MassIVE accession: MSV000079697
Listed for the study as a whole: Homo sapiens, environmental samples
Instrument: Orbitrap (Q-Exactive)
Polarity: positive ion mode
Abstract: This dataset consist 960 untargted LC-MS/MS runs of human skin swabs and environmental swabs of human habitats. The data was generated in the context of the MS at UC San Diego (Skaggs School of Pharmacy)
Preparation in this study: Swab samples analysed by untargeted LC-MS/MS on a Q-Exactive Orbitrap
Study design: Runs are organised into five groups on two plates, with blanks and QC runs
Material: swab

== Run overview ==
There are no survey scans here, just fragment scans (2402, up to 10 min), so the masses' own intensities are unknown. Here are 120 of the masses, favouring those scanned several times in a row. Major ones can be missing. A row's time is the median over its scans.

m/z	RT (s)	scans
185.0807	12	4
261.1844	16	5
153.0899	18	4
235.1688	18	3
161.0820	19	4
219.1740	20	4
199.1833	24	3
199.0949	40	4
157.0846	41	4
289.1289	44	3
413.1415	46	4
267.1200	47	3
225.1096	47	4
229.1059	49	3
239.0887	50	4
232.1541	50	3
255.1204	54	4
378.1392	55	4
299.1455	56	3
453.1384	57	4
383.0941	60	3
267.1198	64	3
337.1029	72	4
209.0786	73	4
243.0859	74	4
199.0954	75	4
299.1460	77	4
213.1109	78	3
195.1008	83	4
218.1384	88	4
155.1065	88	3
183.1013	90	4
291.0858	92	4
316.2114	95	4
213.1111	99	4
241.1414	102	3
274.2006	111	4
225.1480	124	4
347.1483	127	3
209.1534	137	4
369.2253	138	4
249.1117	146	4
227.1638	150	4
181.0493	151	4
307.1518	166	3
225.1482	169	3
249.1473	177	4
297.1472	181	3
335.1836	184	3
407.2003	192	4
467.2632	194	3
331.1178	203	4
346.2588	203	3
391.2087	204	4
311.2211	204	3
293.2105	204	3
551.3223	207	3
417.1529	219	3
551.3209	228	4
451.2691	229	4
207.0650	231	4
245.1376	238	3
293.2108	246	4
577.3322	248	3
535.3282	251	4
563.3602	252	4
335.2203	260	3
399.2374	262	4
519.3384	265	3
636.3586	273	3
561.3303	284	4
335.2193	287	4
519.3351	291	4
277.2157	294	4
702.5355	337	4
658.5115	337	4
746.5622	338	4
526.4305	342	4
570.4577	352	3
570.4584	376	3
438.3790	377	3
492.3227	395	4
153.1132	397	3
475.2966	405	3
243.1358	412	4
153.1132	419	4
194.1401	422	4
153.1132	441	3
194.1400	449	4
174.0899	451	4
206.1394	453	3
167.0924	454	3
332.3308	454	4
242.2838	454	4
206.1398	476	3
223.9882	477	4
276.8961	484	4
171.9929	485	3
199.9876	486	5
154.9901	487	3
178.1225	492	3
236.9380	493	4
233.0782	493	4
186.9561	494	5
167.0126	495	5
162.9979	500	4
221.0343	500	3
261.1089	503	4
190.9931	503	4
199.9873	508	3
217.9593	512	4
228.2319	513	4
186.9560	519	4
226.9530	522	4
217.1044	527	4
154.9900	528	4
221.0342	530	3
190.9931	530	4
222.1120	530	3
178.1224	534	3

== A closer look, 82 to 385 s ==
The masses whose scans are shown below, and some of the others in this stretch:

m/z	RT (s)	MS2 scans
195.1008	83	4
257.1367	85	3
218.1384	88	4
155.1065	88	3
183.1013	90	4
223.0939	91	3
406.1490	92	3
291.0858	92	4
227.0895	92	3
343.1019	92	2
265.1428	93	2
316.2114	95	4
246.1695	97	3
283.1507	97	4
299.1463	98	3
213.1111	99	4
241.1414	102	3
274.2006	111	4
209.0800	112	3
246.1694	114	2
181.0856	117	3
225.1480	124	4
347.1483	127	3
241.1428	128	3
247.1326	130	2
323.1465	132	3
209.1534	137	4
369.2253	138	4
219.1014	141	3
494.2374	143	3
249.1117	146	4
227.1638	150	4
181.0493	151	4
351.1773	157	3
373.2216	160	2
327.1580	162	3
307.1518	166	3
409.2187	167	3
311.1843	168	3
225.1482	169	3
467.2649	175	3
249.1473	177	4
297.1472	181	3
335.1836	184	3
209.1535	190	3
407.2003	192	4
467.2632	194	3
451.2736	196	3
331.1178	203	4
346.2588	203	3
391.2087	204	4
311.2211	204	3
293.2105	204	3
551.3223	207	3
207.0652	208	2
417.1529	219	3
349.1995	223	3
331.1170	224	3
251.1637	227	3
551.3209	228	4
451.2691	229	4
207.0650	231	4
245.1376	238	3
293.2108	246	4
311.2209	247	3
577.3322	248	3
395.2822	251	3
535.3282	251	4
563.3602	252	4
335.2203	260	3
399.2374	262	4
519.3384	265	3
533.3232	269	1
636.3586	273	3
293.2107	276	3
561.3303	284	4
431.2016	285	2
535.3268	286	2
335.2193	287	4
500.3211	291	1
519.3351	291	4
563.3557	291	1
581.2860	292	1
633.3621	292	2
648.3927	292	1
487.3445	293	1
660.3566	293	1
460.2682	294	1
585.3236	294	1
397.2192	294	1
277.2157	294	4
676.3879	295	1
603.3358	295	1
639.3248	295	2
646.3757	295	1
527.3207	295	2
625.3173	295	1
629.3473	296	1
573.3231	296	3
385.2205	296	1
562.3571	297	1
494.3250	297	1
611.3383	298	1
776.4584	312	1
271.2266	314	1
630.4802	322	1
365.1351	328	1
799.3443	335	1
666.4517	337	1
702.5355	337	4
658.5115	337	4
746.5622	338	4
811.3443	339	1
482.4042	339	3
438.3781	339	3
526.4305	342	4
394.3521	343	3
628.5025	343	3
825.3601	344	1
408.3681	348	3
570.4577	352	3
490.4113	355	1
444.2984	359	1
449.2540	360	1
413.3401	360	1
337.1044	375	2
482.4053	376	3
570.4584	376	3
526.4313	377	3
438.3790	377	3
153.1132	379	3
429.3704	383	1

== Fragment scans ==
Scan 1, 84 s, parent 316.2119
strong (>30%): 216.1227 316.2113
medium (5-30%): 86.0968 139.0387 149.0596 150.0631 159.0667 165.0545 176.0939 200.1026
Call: Likely formula C16H29NO5 ([M+H]+, ion C16H30NO5+).
Structure candidates for C16H29NO5 [M+H]+, most likely first: COC(=O)CCC(=O)OCCN1C(C)(C)CC(O)CC1(C)C: 0.48; C=C(CC(=O)OC)OOCCN1C(C)(C)CC(O)CC1(C)C: 0.11; none of these: 0.41
Peak formulas, by exact mass: 86.0968 C5H12N+; 139.0387 C7H7O3+; 149.0596 C9H9O2+; 165.0545 C9H9O3+; 216.1227 C10H18NO4+; 316.2113 C16H30NO5+ (precursor)

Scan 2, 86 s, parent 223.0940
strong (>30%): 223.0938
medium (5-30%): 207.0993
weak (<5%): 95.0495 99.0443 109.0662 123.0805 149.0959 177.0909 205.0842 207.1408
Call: Tentative composition C10H16NaO4+.
Peak formulas, by exact mass: 95.0495 C6H7O+; 99.0443 C5H7O2+; 205.0842 C10H14NaO3+ loss of H2O; 223.0938 C10H16NaO4+ (precursor)

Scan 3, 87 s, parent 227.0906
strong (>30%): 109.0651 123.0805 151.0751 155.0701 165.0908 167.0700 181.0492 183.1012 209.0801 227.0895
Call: Neutral losses: H2O to 209.0801, CO2 to 183.1012, C2H6O to 181.0492, C2H4O2 to 167.0700. Ranked ion formulas (unconfirmed): C11H15O5+ 0.84. Top candidate: [M+H]+ of C11H14O5. Under C11H15O5+: peaks explained: 209.0801 C11H13O4+, 183.1012 C10H15O3+, 181.0492 C9H9O4+, 167.0700 C9H11O3+, 165.0908 C10H13O2+, 155.0701 C8H11O3+, 151.0751 C9H11O2+, 109.0651 C7H9O+. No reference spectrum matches.

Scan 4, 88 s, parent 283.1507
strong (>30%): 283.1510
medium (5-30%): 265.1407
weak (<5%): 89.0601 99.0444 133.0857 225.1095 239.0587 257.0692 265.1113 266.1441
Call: Tentative composition C13H24NaO5+. This scan alone may not settle the call.
Peak formulas, by exact mass: 89.0601 C4H9O2+; 99.0444 C5H7O2+; 225.1095 C10H18NaO4+ loss of C3H6O; 265.1407 C13H22NaO4+ loss of H2O; 283.1510 C13H24NaO5+ (precursor)

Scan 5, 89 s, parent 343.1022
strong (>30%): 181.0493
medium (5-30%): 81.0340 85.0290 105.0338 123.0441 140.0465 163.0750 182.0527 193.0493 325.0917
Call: Tentatively COc1cc(C(=O)OCC2OC(O)C(O)C(O)C2O)cc(OC)c1O or a related isomer (C15H20O10, [M+H-H2O]+). Class: Tannins.
Peak formulas, by exact mass: 81.0340 C5H5O+; 85.0290 C4H5O2+; 105.0338 C7H5O+; 123.0441 C7H7O2+; 163.0750 C10H11O2+; 181.0493 C9H9O4+; 193.0493 C10H9O4+; 325.0917 C15H17O8+ loss of H2O

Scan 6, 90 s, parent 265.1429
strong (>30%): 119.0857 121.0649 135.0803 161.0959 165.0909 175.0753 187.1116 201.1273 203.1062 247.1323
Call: Neutral losses: H2O to 247.1323, CH2O2 + H2O to 201.1273, C6H10O4 to 119.0857. By mass alone: 121.0649 C8H9O+, 119.0857 C9H11+. No confident formula. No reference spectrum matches.

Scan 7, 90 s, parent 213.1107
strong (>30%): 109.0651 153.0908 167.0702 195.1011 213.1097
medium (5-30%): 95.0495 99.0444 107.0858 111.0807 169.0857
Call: Neutral losses: H2O to 195.1011, C2H6O to 167.0702. By mass alone: 111.0807 C7H11O+, 109.0651 C7H9O+, 107.0858 C8H11+, 99.0444 C5H7O2+, 95.0495 C6H7O+. No confident formula. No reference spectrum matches.

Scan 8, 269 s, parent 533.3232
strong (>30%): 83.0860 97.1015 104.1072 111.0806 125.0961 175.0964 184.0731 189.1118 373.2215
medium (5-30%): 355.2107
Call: By mass alone: 111.0806 C7H11O+, 104.1072 C5H14NO+, 97.1015 C7H13+, 83.0860 C6H11+. No confident formula. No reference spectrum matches.

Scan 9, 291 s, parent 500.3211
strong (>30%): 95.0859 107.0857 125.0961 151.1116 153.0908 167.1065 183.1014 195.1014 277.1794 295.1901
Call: The ion is C26H46NO8+. This scan alone may not settle the call.
Peak formulas, by exact mass: 95.0859 C7H11+; 107.0857 C8H11+; 151.1116 C10H15O+; 167.1065 C10H15O2+; 183.1014 C10H15O3+; 195.1014 C11H15O3+; 277.1794 C17H25O3+; 295.1901 C17H27O4+

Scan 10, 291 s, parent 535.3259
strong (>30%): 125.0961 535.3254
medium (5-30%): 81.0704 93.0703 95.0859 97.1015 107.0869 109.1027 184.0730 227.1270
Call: By mass alone: 97.1015 C7H13+, 95.0859 C7H11+, 93.0703 C7H9+, 81.0704 C6H9+. No confident formula. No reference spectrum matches.

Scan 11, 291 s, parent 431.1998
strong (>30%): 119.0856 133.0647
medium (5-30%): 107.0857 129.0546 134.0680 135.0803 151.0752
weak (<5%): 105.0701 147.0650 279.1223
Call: By mass alone: 129.0546 C6H9O3+, 119.0856 C9H11+, 107.0857 C8H11+. Ranked ion formulas (unconfirmed): C23H31N2O4S+ 0.34. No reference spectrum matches.

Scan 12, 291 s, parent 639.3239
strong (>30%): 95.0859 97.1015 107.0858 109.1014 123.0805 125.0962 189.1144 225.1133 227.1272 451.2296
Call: By mass alone: 109.1014 C8H13+, 107.0858 C8H11+, 97.1015 C7H13+, 95.0859 C7H11+. No confident formula. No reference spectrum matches.

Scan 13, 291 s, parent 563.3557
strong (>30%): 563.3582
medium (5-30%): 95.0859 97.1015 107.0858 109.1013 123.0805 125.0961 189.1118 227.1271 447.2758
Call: By mass alone: 109.1013 C8H13+, 107.0858 C8H11+, 97.1015 C7H13+, 95.0859 C7H11+. No confident formula. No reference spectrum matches.

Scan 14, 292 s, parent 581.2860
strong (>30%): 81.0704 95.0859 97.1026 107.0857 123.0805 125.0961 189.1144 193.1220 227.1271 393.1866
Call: By mass alone: 107.0857 C8H11+, 95.0859 C7H11+, 81.0704 C6H9+. No confident formula. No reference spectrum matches.

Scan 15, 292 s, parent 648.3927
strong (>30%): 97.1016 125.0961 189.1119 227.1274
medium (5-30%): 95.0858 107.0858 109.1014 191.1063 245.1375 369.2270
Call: Tentative composition C32H58NO12+.
Peak formulas, by exact mass: 95.0858 C7H11+; 97.1016 C7H13+; 107.0858 C8H11+; 109.1014 C8H13+; 189.1119 C9H17O4+; 191.1063 C12H15O2+; 227.1274 C12H19O4+; 245.1375 C12H21O5+; 369.2270 C20H33O6+

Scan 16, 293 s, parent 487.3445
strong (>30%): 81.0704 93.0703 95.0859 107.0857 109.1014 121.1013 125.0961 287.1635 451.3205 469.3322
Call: By mass alone: 109.1014 C8H13+, 107.0857 C8H11+, 95.0859 C7H11+, 93.0703 C7H9+, 81.0704 C6H9+. No confident formula. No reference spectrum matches.

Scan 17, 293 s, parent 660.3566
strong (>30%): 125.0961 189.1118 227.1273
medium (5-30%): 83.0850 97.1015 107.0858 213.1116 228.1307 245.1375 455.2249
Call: Tentative composition C30H55NNaO13+. Another ion of the same compound would help confirm this.
Peak formulas, by exact mass: 83.0850 C6H11+; 97.1015 C7H13+; 107.0858 C8H11+; 189.1118 C9H17O4+; 213.1116 C11H17O4+; 227.1273 C12H19O4+; 245.1375 C12H21O5+; 455.2249 C21H36NaO9+

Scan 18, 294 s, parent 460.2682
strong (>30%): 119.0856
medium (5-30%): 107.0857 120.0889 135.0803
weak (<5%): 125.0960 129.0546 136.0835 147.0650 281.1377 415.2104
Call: Tentative composition C26H38NO6+. This scan alone may not settle the call.
Peak formulas, by exact mass: 107.0857 C8H11+; 119.0856 C9H11+; 415.2104 C24H31O6+ loss of C2H7N

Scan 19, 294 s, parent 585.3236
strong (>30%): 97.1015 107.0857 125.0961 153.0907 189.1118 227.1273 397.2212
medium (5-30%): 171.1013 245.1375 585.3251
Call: Tentative composition C30H49O11+.
Peak formulas, by exact mass: 97.1015 C7H13+; 107.0857 C8H11+; 171.1013 C9H15O3+; 189.1118 C9H17O4+; 227.1273 C12H19O4+; 245.1375 C12H21O5+; 397.2212 C21H33O7+; 585.3251 C30H49O11+ (precursor)

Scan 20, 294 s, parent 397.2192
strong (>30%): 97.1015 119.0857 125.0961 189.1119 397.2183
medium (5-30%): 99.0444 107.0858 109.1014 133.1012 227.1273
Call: By mass alone: 119.0857 C9H11+, 109.1014 C8H13+, 107.0858 C8H11+, 99.0444 C5H7O2+, 97.1015 C7H13+. Ranked ion formulas (unconfirmed): C19H34NaO7+ 0.19. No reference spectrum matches.

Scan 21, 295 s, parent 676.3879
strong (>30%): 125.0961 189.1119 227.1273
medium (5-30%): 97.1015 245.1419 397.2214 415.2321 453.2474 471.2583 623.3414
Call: By mass alone: 97.1015 C7H13+. No confident formula. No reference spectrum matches.

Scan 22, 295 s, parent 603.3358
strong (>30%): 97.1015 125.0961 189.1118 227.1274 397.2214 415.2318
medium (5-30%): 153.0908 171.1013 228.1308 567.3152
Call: Tentative composition C30H51O12+.
Peak formulas, by exact mass: 97.1015 C7H13+; 171.1013 C9H15O3+; 189.1118 C9H17O4+; 227.1274 C12H19O4+; 397.2214 C21H33O7+; 415.2318 C21H35O8+; 567.3152 C30H47O10+ loss of 2 H2O

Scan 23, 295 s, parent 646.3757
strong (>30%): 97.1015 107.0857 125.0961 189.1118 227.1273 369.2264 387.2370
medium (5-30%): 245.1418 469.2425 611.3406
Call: Neutral losses: H2O + NH3 to 611.3406. By mass alone: 107.0857 C8H11+, 97.1015 C7H13+. Ranked ion formulas (unconfirmed): C36H56NO7S+ 0.09. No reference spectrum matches.

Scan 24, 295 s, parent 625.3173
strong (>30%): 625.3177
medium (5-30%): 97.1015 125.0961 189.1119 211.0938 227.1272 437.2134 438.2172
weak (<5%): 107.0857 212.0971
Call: Tentative composition C30H50NaO12+.
Peak formulas, by exact mass: 97.1015 C7H13+; 107.0857 C8H11+; 189.1119 C9H17O4+; 211.0938 C9H16NaO4+; 227.1272 C12H19O4+; 437.2134 C21H34NaO8+; 625.3177 C30H50NaO12+ (precursor)

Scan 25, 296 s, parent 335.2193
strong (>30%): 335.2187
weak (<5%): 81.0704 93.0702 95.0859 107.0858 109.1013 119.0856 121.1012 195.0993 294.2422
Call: The ion is C18H32NaO4+.
Peak formulas, by exact mass: 81.0704 C6H9+; 93.0702 C7H9+; 95.0859 C7H11+; 107.0858 C8H11+; 109.1013 C8H13+; 119.0856 C9H11+; 195.0993 C9H16NaO3+; 335.2187 C18H32NaO4+ (precursor)

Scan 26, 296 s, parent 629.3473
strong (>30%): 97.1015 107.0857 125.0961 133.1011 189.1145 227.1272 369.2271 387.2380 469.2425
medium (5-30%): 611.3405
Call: By mass alone: 107.0857 C8H11+, 97.1015 C7H13+. No confident formula. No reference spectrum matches.

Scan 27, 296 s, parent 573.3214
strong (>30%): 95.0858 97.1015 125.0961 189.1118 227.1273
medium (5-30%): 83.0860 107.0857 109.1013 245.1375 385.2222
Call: By mass alone: 109.1013 C8H13+, 107.0857 C8H11+, 97.1015 C7H13+, 95.0858 C7H11+, 83.0860 C6H11+. Ranked ion formulas (unconfirmed): C24H49N2O13+ 0.11. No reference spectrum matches.

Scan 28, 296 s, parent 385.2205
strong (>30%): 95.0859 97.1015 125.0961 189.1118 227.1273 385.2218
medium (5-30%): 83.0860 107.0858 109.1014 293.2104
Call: Tentative composition C20H33O7+. This scan alone may not settle the call.
Peak formulas, by exact mass: 83.0860 C6H11+; 95.0859 C7H11+; 97.1015 C7H13+; 107.0858 C8H11+; 109.1014 C8H13+; 189.1118 C9H17O4+; 227.1273 C12H19O4+; 293.2104 C18H29O3+ loss of C2H4O4; 385.2218 C20H33O7+ (precursor)

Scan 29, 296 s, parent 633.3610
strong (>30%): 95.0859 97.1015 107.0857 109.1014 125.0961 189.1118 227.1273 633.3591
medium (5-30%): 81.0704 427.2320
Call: By mass alone: 109.1014 C8H13+, 107.0857 C8H11+, 97.1015 C7H13+, 95.0859 C7H11+, 81.0704 C6H9+. Ranked ion formulas (unconfirmed): C35H53O10+ 0.18. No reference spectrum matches.

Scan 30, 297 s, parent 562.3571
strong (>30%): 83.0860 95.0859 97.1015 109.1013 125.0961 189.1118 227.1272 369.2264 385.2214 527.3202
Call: Tentative composition C28H52NO10+.
Peak formulas, by exact mass: 83.0860 C6H11+; 95.0859 C7H11+; 97.1015 C7H13+; 109.1013 C8H13+; 189.1118 C9H17O4+; 227.1272 C12H19O4+; 369.2264 C20H33O6+; 385.2214 C20H33O7+; 527.3202 C28H47O9+ loss of H2O + NH3

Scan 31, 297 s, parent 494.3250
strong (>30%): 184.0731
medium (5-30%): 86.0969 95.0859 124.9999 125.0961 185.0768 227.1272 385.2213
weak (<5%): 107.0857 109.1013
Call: Tentative composition C24H49NO7P+. Class: Glycerophospholipids.
Peak formulas, by exact mass: 86.0969 C5H12N+; 95.0859 C7H11+; 107.0857 C8H11+; 109.1013 C8H13+; 124.9999 C2H6O4P+; 184.0731 C5H15NO4P+; 227.1272 C12H19O4+

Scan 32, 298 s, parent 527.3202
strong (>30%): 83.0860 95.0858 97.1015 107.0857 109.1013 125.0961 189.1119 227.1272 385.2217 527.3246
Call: Tentative composition C28H47O9+. Another ion of the same compound would help confirm this.
Peak formulas, by exact mass: 83.0860 C6H11+; 95.0858 C7H11+; 97.1015 C7H13+; 107.0857 C8H11+; 109.1013 C8H13+; 189.1119 C9H17O4+; 227.1272 C12H19O4+; 385.2217 C20H33O7+; 527.3246 C28H47O9+ (precursor)

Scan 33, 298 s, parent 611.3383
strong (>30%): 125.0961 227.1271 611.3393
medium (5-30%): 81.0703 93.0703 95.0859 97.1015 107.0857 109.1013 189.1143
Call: By mass alone: 109.1013 C8H13+, 107.0857 C8H11+, 97.1015 C7H13+, 95.0859 C7H11+, 93.0703 C7H9+, 81.0703 C6H9+. Ranked ion formulas (unconfirmed): C27H51N2O13+ 0.23. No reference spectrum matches.

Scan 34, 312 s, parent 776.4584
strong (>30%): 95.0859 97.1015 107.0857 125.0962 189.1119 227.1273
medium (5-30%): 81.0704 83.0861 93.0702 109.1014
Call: By mass alone: 109.1014 C8H13+, 107.0857 C8H11+, 97.1015 C7H13+, 95.0859 C7H11+, 93.0702 C7H9+, 83.0861 C6H11+, 81.0704 C6H9+. No confident formula. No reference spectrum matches.

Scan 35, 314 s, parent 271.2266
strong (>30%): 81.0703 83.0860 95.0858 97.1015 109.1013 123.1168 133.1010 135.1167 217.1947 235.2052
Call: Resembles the [M+H]+ spectrum of 8-hydroxy-8-(3-octyloxiran-2-yl)octanoic acid (CCCCCCCCC1OC1C(O)CCCCCCC(=O)O, m/z 315.2530); the precursor differs by -C2H4O. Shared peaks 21, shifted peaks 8. So [M+H]+ of C16H30O3. The link is tentative.
Peak formulas, by exact mass: 81.0703 C6H9+; 83.0860 C6H11+; 95.0858 C7H11+; 97.1015 C7H13+; 109.1013 C8H13+; 123.1168 C9H15+; 135.1167 C10H15+; 217.1947 C16H25+ loss of 3 H2O; 235.2052 C16H27O+ loss of 2 H2O

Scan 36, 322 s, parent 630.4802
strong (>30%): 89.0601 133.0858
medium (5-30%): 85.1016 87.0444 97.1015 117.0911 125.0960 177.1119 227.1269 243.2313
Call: Tentative composition C31H68NO11+. Class: Organooxygen compounds.
Peak formulas, by exact mass: 85.1016 C6H13+; 87.0444 C4H7O2+; 89.0601 C4H9O2+; 97.1015 C7H13+; 117.0911 C6H13O2+; 177.1119 C8H17O4+; 227.1269 C12H19O4+; 243.2313 C15H31O2+

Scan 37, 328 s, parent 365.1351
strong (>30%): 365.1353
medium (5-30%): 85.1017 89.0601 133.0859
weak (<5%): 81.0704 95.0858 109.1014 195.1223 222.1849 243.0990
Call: Likely formula C20H22O5 ([M+Na]+, ion C20H22NaO5+).
Peak formulas, by exact mass: 81.0704 C6H9+; 85.1017 C6H13+; 95.0858 C7H11+; 109.1014 C8H13+; 243.0990 C13H16NaO3+; 365.1353 C20H22NaO5+ (precursor)

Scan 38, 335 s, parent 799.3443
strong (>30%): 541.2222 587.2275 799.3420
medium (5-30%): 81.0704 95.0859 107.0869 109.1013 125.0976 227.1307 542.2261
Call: By mass alone: 109.1013 C8H13+, 95.0859 C7H11+, 81.0704 C6H9+. No confident formula. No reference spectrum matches.

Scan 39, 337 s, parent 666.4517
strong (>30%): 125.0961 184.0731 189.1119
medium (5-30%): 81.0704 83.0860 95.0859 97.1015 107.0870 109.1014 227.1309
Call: By mass alone: 109.1014 C8H13+, 97.1015 C7H13+, 95.0859 C7H11+, 83.0860 C6H11+, 81.0704 C6H9+. No confident formula. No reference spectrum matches.

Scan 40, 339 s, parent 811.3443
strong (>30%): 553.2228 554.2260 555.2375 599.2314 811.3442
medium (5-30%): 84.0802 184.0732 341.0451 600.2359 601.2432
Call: By mass alone: 84.0802 C5H10N+. No confident formula. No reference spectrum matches.

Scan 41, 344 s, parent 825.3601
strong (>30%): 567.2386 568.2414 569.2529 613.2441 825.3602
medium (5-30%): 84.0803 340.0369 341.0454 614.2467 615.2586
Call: By mass alone: 84.0803 C5H10N+. No confident formula. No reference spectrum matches.

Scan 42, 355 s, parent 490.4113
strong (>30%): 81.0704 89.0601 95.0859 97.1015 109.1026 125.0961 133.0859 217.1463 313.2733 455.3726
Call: The ion is C27H56NO6+. Class: Glycerolipids.
Peak formulas, by exact mass: 81.0704 C6H9+; 95.0859 C7H11+; 97.1015 C7H13+; 217.1463 C14H19NO+•; 313.2733 C19H37O3+; 455.3726 C27H51O5+ loss of H2O + NH3

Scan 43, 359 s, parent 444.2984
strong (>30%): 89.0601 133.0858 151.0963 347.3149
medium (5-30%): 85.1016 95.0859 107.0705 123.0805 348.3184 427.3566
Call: Likely 2-[2-(2-tetradecoxyethoxy)ethoxy]ethyl hydrogen sulfate, CCCCCCCCCCCCCCOCCOCCOCCOS(=O)(=O)O or a close isomer (C20H42O7S, [M+NH4]+). Class: Organic sulfuric acids and derivatives.
Peak formulas, by exact mass: 85.1016 C6H13+; 89.0601 C4H9O2+; 95.0859 C7H11+; 107.0705 C4H11O3+; 151.0963 C6H15O4+; 347.3149 C20H43O4+ loss of H3NO3S

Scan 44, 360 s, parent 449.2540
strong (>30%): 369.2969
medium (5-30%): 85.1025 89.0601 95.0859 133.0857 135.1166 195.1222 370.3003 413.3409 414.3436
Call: Comes out with scan 43, and together they fit one molecule, C20H42O7S, as [M+NH4]+ there and [M+Na]+ here. So this ion is probably C20H42NaO7S+.
Structure candidates for C20H42O7S [M+Na]+, most likely first: 2-[2-(2-tetradecoxyethoxy)ethoxy]ethyl hydrogen sulfate, CCCCCCCCCCCCCCOCCOCCOCCOS(=O)(=O)O: 0.50; none of these: 0.50
Peak formulas, by exact mass: 89.0601 C4H9O2+; 95.0859 C7H11+; 135.1166 C10H15+; 195.1222 C8H19O5+; 369.2969 C20H42NaO4+ loss of SO3

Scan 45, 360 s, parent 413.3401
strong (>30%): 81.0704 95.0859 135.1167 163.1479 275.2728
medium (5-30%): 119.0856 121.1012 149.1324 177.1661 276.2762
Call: The ion is C28H45O2+.
Peak formulas, by exact mass: 81.0704 C6H9+; 95.0859 C7H11+; 119.0856 C9H11+; 135.1167 C10H15+; 149.1324 C11H17+; 163.1479 C12H19+; 275.2728 C20H35+

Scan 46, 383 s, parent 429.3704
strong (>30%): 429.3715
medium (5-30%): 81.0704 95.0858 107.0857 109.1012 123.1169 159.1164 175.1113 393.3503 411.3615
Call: Likely formula C29H48O2 ([M+H]+, ion C29H49O2+). Class: Steroids and steroid derivatives.
Structure candidates for C29H48O2 [M+H]+, most likely first: CCC(CCC(C)C1CCC2C3C(=O)C=C4CC(O)CCC4(C)C3CCC12C)C(C)C: 0.46; Stigmastane-3,6-dione, CCC(CCC(C)C1CCC2C3CC(=O)C4CC(=O)CCC4(C)C3CCC12C)C(C)C: 0.08; CCC(CCC(C)C1CCC2C3C(C=O)=C4CC(O)CCC4(C)C3CCC12C)C(C)C: 0.04; CCC(CCC(C)C1CCC2C3C(=O)C(=O)C4CCCCC4(C)C3CCC12C)C(C)C: 0.03; none of these: 0.39
Peak formulas, by exact mass: 81.0704 C6H9+; 95.0858 C7H11+; 107.0857 C8H11+; 109.1012 C8H13+; 123.1169 C9H15+; 159.1164 C12H15+; 175.1113 C12H15O+; 393.3503 C29H45+ loss of 2 H2O; 411.3615 C29H47O+ loss of H2O; 429.3715 C29H49O2+ (precursor)

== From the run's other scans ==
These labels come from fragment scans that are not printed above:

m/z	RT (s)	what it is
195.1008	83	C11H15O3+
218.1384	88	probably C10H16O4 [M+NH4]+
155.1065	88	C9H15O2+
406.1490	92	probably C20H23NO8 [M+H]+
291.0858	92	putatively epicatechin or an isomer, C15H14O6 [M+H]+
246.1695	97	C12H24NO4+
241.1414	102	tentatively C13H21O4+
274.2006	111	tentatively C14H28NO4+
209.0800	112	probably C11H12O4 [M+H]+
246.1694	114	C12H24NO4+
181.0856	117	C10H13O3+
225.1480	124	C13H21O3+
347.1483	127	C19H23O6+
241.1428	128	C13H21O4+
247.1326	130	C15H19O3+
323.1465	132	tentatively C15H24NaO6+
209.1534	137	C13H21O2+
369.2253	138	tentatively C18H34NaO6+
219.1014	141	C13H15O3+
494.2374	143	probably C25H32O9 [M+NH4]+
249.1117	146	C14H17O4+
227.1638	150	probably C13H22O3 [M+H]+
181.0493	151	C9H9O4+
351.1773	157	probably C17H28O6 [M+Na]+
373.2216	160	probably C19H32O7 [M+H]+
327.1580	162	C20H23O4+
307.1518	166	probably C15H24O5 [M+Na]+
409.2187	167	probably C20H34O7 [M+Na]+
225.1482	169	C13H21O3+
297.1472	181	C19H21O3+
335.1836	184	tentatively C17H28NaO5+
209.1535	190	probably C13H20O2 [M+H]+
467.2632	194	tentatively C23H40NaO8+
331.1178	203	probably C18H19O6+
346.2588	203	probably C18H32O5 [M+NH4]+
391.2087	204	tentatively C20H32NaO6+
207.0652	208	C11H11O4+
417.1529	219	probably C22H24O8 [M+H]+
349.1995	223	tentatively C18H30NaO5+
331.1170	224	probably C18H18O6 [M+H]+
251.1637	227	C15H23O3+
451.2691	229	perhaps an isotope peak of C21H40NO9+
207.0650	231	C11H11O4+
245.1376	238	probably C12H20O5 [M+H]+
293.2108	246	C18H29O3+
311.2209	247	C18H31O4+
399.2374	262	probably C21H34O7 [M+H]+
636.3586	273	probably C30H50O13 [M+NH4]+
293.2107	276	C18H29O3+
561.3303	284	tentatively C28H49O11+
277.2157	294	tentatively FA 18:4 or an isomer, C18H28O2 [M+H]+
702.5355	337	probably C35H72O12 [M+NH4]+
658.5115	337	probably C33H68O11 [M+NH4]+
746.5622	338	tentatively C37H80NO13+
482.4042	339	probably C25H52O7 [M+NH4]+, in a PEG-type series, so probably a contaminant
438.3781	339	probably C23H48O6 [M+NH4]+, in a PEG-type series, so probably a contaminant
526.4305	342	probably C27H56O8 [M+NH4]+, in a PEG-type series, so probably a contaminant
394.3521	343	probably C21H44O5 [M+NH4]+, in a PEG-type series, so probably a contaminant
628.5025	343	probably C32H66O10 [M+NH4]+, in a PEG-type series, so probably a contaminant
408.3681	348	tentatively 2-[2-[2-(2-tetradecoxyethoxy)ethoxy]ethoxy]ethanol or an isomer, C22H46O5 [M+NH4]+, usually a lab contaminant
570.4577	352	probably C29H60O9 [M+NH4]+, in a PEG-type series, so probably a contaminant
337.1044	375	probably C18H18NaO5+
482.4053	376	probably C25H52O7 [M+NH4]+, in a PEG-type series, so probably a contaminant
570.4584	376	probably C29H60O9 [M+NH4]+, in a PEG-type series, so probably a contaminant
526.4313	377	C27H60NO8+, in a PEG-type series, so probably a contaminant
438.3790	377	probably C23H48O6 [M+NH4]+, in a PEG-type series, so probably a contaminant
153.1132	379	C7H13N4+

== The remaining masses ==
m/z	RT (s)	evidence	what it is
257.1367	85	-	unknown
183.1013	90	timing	probably [M+H-H2O]+ of the molecule that gives 218.1384 (C10H16O4)
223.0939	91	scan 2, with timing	probably [M+Na]+ of the molecule that gives 218.1384 (C10H16O4)
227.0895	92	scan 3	unknown
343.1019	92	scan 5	tentatively COc1cc(C(=O)OCC2OC(O)C(O)C(O)C2O)cc(OC)c1O or an isomer, C15H20O10 [M+H-H2O]+
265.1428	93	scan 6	unknown
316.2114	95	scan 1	probably C16H29NO5 [M+H]+
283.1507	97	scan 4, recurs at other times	tentatively C13H24NaO5+ (perhaps background, or a peak's tail)
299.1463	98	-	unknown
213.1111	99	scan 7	unknown
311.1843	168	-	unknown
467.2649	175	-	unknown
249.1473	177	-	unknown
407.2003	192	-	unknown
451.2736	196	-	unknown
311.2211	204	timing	probably [M+H-H2O]+ of the molecule that gives 346.2588 (C18H32O5)
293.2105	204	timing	probably [M+H-2H2O]+ of the molecule that gives 346.2588 (C18H32O5)
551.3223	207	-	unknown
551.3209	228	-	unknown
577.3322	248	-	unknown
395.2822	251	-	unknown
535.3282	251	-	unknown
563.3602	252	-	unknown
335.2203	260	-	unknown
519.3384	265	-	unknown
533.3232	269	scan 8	unknown
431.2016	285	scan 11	unknown
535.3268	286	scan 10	unknown
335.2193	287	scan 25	C18H32NaO4+
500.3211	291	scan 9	probably C26H46NO8+
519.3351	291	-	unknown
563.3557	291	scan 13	unknown
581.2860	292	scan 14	unknown
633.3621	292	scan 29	unknown
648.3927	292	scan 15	tentatively C32H58NO12+
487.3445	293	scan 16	unknown
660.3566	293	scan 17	tentatively C30H55NNaO13+
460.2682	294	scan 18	tentatively C26H38NO6+
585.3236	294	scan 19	tentatively C30H49O11+
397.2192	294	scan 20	unknown
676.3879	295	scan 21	unknown
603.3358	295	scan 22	tentatively C30H51O12+
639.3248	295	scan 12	unknown
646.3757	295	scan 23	unknown
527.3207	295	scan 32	tentatively C28H47O9+
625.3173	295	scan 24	tentatively C30H50NaO12+
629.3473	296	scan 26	unknown
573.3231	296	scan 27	unknown
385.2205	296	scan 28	tentatively C20H33O7+
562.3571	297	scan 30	tentatively C28H52NO10+
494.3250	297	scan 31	tentatively C24H49NO7P+
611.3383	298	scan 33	unknown
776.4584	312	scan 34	unknown
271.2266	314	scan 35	probably C16H30O3 [M+H]+
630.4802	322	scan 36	tentatively C31H68NO11+
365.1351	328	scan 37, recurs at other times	probably C20H22O5 [M+Na]+ (perhaps background, or a peak's tail)
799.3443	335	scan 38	unknown
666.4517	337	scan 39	unknown
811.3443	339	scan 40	unknown
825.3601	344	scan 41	unknown
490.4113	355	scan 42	C27H56NO6+
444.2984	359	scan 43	likely 2-[2-(2-tetradecoxyethoxy)ethoxy]ethyl hydrogen sulfate or an isomer, C20H42O7S [M+NH4]+, usually a lab contaminant
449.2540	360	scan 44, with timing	probably [M+Na]+ of the molecule that gives 444.2984 (C20H42O7S), usually a lab contaminant
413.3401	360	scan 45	C28H45O2+
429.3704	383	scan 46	probably C29H48O2 [M+H]+

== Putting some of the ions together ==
- At 88 s, 3 masses probably come from one molecule, C10H16O4: 218.1384 [M+NH4]+, 223.0939 [M+Na]+ and 183.1013 [M+H-H2O]+.
- At 203 s, 3 masses probably come from one molecule, C18H32O5: 346.2588 [M+NH4]+, 311.2211 [M+H-H2O]+ and 293.2105 [M+H-2H2O]+.
- At 359 s, 2 masses probably come from one molecule, likely 2-[2-(2-tetradecoxyethoxy)ethoxy]ethyl hydrogen sulfate or an isomer (C20H42O7S), usually a lab contaminant: 444.2984 [M+NH4]+ and 449.2540 [M+Na]+.